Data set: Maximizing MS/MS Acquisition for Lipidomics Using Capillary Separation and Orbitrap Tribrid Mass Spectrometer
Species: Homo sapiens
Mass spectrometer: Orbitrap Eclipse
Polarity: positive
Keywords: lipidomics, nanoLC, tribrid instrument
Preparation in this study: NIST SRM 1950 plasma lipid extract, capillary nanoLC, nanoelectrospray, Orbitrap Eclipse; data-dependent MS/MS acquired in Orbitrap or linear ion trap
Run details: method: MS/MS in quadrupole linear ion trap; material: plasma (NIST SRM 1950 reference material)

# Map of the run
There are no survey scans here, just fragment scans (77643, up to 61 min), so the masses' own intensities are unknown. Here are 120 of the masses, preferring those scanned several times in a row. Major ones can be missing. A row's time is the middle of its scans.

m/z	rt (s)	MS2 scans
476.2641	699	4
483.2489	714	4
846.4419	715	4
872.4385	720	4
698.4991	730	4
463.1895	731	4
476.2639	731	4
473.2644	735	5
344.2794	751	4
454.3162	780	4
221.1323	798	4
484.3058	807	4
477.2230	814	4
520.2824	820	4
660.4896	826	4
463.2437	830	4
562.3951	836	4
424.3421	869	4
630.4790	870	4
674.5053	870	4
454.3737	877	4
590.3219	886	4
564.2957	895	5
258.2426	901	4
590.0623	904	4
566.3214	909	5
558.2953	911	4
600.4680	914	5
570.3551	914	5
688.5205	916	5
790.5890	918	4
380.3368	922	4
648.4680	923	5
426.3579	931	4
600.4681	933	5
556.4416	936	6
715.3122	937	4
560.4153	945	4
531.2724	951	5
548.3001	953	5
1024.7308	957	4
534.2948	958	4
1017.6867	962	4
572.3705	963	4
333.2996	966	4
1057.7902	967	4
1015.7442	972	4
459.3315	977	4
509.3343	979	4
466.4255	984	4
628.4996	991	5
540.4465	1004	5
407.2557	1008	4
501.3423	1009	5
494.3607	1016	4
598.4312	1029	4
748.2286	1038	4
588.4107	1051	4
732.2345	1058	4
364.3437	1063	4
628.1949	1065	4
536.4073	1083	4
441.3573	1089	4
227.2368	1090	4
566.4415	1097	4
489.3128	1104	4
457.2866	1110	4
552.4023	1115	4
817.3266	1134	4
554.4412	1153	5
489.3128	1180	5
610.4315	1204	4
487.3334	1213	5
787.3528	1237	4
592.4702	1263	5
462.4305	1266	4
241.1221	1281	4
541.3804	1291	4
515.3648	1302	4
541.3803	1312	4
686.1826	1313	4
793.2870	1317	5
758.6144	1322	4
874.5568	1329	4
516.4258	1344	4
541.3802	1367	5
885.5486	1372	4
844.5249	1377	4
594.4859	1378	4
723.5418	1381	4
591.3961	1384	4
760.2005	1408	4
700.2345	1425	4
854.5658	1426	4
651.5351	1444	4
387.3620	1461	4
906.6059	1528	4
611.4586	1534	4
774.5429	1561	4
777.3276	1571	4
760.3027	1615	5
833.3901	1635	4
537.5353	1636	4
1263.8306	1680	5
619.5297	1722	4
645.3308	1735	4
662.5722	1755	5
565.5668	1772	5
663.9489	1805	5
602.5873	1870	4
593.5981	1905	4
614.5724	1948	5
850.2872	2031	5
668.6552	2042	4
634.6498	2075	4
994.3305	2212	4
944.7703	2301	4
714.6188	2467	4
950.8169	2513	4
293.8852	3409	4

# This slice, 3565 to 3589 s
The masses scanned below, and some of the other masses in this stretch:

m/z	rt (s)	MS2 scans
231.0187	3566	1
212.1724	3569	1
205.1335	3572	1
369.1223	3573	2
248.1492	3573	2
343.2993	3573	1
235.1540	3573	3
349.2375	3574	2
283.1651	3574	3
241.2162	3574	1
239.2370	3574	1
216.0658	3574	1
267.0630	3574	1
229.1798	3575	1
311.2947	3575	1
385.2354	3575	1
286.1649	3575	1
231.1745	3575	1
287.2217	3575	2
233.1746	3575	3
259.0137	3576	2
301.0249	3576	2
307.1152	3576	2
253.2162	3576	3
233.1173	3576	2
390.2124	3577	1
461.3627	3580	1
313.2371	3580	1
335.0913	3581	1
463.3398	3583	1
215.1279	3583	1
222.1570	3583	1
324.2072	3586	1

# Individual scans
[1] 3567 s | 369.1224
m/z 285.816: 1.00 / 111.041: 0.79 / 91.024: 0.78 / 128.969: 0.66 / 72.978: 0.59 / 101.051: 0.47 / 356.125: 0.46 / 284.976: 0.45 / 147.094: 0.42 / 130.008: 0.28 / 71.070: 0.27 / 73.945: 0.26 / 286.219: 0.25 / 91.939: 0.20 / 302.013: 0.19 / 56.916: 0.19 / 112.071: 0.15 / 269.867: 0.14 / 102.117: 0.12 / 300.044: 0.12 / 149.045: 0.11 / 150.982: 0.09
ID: No formula scored well. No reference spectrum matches.

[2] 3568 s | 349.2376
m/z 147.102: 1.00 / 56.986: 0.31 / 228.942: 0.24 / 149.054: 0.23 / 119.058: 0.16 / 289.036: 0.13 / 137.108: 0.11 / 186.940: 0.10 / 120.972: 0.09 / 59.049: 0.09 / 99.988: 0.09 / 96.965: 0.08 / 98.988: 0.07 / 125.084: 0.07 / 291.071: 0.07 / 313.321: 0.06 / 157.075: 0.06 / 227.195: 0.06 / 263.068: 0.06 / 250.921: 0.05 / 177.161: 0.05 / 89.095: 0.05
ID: Ion formula probably C21H33O4+. A better scan would help confirm this.

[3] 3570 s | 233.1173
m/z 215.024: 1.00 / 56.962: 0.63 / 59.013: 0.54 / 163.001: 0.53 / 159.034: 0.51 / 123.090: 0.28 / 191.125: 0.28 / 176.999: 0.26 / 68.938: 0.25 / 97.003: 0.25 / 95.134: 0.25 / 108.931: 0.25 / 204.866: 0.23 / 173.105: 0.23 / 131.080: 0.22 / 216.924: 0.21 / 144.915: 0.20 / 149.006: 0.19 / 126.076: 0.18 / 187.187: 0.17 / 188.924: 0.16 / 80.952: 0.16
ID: Ion formula probably C14H17O3+.

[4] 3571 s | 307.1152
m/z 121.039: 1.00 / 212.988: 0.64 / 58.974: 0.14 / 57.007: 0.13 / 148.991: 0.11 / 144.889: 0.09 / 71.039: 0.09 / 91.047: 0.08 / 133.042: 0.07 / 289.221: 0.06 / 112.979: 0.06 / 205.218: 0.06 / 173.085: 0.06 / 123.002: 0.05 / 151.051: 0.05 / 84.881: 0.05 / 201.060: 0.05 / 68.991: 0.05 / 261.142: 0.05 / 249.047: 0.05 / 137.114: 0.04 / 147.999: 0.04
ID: Ion formula probably C14H20NaO6+. Another ion of the same compound would help confirm this. Much of the strong signal is not assigned to this ion.

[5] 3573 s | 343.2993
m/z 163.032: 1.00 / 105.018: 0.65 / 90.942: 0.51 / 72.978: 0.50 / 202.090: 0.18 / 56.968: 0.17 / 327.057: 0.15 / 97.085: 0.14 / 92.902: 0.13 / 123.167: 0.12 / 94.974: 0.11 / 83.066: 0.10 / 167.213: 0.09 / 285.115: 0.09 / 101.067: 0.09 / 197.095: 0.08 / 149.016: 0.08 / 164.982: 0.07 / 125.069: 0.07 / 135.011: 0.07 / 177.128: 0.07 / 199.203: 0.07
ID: No formula scored well. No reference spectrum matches.

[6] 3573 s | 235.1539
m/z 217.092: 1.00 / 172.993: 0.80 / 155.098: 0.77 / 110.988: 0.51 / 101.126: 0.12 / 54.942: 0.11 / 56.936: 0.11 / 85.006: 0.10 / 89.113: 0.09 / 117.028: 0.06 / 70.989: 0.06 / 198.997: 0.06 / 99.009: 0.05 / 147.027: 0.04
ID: Ion formula C11H23O5+; adduct and structure open. A better scan would help confirm this. Much of the strong signal is not assigned to this ion.

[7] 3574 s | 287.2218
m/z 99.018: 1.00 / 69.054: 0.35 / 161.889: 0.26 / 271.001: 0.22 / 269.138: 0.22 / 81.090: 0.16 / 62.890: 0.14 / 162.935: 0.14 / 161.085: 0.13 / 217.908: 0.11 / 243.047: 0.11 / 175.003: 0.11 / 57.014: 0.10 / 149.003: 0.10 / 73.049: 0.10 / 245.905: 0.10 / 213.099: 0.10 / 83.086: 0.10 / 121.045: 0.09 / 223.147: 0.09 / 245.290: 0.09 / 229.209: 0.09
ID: Ion formula probably C16H31O4+. Much of the strong signal is not assigned to this ion.

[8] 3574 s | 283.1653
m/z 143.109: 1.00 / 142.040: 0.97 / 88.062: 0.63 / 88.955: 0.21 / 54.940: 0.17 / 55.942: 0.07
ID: Ion formula probably C14H23N2O4+. A better scan would help confirm this.
Annotated peaks:
142.040 C10H6O+•

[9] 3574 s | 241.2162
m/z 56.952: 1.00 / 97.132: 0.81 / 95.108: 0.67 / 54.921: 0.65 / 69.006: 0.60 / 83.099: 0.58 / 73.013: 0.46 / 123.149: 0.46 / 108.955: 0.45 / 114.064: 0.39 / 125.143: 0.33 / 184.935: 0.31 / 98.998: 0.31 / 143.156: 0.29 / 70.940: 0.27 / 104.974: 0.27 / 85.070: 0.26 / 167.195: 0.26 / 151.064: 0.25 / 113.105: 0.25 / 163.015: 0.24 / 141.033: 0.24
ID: Ion formula probably C15H29O2+. Much of the strong signal is not assigned to this ion.

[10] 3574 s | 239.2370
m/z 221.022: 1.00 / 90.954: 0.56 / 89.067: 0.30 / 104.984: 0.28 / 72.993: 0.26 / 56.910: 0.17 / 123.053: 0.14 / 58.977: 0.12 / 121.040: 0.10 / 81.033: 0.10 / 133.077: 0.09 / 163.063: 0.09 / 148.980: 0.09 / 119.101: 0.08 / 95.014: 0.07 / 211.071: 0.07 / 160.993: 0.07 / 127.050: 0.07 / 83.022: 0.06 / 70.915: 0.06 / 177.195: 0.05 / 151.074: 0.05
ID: No formula scored well. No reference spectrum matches.

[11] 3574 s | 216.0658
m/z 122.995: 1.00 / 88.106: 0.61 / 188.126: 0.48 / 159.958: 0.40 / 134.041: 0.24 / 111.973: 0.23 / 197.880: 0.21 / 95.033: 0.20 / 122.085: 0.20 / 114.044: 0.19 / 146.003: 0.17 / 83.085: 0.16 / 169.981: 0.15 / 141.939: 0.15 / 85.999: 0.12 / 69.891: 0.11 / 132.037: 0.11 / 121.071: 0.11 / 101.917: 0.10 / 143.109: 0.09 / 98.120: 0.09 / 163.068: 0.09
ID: No formula scored well. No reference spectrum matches.

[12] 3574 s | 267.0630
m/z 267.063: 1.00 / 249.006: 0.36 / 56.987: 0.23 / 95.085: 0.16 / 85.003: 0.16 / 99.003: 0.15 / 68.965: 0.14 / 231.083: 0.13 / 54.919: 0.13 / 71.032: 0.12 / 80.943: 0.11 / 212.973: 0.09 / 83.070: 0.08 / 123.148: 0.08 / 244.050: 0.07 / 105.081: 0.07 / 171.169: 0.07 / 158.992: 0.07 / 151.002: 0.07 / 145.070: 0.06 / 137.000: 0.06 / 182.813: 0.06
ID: No formula scored well. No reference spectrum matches.

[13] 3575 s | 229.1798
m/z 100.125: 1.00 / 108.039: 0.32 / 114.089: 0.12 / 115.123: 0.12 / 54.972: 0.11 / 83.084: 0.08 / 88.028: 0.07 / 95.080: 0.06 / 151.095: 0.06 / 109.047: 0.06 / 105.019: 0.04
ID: Ion formula probably C13H25O3+.
Candidates for C13H24O3 [M+H]+, with the chance of each:
menthyl lactate, CC1CCC(C(C)C)C(OC(=O)C(C)O)C1: 0.23
none of these: 0.77

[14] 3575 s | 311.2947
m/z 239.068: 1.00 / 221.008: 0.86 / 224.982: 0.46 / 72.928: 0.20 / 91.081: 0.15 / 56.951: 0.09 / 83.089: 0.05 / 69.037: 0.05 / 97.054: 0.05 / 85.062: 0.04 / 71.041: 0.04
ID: Ion formula probably C20H39O2+. Much of the strong signal is not assigned to this ion.

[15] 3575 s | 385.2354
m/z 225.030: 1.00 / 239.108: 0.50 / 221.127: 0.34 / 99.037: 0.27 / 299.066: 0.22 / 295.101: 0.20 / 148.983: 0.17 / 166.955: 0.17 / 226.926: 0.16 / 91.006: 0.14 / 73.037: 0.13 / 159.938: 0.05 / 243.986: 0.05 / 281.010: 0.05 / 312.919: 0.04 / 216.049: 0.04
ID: Ion formula C22H34NaO4+; adduct and structure open. Another ion of the same compound would help confirm this. Much of the strong signal is not assigned to this ion.

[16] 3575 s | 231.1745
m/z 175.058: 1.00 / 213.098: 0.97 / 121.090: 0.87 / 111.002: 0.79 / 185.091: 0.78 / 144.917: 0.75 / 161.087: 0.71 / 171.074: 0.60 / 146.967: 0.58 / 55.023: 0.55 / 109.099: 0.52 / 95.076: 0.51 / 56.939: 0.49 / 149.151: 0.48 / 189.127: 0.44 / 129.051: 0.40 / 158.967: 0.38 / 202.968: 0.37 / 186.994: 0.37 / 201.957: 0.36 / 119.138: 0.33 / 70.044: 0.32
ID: Neutral losses: C3H6 to 189.127. No formula scored well. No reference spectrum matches.

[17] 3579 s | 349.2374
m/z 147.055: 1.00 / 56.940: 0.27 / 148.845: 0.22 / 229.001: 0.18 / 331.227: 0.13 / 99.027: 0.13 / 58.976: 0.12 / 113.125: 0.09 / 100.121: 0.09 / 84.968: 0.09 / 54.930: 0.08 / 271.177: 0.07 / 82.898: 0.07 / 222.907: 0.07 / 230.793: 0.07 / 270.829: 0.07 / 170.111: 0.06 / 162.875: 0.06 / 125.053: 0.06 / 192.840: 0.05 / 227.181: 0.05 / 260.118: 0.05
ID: Ion formula probably C21H33O4+. Much of the strong signal is not assigned to this ion.

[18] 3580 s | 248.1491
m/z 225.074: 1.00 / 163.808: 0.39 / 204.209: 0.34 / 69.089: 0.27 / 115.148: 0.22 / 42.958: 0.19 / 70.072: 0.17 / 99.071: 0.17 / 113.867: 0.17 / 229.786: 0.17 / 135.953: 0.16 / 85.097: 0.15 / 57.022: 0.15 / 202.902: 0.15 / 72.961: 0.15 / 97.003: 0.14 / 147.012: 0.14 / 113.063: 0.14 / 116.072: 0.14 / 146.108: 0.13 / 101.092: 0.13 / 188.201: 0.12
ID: Ion formula probably C11H22NO5+. Another ion of the same compound would help confirm this. Much of the strong signal is not assigned to this ion.

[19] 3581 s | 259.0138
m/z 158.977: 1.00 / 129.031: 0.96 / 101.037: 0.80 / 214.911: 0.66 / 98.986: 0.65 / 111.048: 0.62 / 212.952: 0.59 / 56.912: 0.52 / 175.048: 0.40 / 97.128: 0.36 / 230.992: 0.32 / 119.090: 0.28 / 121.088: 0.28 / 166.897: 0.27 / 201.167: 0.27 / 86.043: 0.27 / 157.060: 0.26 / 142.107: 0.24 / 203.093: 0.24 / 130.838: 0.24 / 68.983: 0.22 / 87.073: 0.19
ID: No formula scored well. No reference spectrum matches.

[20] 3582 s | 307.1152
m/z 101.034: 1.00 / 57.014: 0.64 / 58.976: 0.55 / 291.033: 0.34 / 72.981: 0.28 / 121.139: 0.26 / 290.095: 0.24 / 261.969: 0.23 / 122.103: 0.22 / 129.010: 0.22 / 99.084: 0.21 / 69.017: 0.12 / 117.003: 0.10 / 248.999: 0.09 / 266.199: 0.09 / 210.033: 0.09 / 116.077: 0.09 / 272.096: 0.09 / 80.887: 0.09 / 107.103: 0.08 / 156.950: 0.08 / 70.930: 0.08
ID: Ion formula probably C14H20NaO6+. Another ion of the same compound would help confirm this. Much of the strong signal is not assigned to this ion.

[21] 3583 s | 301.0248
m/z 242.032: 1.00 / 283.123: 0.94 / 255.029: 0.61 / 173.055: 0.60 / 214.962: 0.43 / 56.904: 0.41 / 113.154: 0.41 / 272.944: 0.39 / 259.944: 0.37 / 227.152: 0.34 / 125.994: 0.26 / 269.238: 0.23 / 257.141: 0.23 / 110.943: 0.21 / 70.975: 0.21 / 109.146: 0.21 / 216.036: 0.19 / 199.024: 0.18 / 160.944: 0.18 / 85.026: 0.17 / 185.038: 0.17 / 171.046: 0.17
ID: No formula scored well. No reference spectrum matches.

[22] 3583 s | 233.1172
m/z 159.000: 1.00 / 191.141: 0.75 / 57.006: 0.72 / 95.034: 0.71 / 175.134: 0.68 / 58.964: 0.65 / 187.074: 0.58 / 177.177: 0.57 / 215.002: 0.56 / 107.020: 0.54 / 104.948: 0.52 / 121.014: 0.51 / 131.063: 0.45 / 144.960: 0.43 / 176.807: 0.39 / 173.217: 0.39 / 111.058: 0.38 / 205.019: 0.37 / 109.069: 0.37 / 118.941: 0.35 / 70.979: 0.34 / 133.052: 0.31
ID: Ion formula probably C14H17O3+. Much of the strong signal is not assigned to this ion.

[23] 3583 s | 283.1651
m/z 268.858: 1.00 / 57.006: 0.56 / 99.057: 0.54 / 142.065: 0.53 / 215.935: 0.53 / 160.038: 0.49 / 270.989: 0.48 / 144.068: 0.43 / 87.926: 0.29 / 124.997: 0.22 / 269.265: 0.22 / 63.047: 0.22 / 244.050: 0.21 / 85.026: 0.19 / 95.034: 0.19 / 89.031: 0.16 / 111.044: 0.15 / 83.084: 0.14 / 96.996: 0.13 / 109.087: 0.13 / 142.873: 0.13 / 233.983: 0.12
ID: Ion formula probably C14H23N2O4+. A better scan would help confirm this. Much of the strong signal is not assigned to this ion.

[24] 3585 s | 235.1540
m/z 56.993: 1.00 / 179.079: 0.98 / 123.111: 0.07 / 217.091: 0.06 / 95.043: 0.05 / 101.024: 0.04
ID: Ion formula C11H23O5+; adduct and structure open. A better scan would help confirm this.

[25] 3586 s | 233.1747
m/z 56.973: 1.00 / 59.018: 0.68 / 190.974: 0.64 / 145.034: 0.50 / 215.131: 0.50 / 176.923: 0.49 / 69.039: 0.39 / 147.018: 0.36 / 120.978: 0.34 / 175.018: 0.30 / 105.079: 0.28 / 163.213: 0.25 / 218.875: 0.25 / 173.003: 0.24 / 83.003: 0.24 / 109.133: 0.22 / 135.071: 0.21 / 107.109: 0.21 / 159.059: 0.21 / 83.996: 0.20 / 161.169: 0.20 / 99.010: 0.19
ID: Ion formula probably C12H25O4+. A better scan would help confirm this. Much of the strong signal is not assigned to this ion.

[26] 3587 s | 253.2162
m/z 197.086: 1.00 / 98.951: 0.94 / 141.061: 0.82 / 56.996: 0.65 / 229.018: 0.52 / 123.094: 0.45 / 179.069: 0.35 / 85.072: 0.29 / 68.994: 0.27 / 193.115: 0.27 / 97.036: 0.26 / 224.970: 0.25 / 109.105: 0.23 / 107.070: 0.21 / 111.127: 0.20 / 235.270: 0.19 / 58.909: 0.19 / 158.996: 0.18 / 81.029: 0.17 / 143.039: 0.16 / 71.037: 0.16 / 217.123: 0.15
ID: Ion formula probably C16H29O2+. Much of the strong signal is not assigned to this ion.

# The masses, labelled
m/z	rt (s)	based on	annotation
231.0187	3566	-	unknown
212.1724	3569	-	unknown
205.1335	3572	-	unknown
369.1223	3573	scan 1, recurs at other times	unknown (perhaps background, or a peak's tail)
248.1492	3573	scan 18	tentatively C11H22NO5+ (the spectrum may be mixed)
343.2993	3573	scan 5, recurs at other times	unknown (perhaps background, or a peak's tail)
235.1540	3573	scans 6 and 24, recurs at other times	probably C11H23O5+ (the spectrum may be mixed) (perhaps background, or a peak's tail)
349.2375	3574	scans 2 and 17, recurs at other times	tentatively C21H33O4+ (perhaps background, or a peak's tail)
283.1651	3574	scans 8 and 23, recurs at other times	tentatively C14H23N2O4+ (perhaps background, or a peak's tail)
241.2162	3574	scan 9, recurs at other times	tentatively C15H29O2+ (the spectrum may be mixed) (perhaps background, or a peak's tail)
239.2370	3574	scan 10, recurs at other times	unknown (perhaps background, or a peak's tail)
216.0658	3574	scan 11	unknown
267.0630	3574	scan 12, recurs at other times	unknown (perhaps background, or a peak's tail)
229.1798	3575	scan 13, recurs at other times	tentatively C13H25O3+ (perhaps background, or a peak's tail)
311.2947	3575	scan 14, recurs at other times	tentatively C20H39O2+ (the spectrum may be mixed) (perhaps background, or a peak's tail)
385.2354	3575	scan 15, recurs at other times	probably C22H34NaO4+ (the spectrum may be mixed) (perhaps background, or a peak's tail)
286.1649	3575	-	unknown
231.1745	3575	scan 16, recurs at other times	unknown (perhaps background, or a peak's tail)
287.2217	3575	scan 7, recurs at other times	tentatively C16H31O4+ (the spectrum may be mixed) (perhaps background, or a peak's tail)
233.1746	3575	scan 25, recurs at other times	tentatively C12H25O4+ (the spectrum may be mixed) (perhaps background, or a peak's tail)
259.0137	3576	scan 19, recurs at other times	unknown (perhaps background, or a peak's tail)
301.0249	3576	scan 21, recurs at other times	unknown (perhaps background, or a peak's tail)
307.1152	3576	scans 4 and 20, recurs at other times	tentatively C14H20NaO6+ (the spectrum may be mixed) (perhaps background, or a peak's tail)
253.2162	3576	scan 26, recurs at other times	tentatively C16H29O2+ (the spectrum may be mixed) (perhaps background, or a peak's tail)
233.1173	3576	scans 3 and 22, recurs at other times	tentatively C14H17O3+ (perhaps background, or a peak's tail)
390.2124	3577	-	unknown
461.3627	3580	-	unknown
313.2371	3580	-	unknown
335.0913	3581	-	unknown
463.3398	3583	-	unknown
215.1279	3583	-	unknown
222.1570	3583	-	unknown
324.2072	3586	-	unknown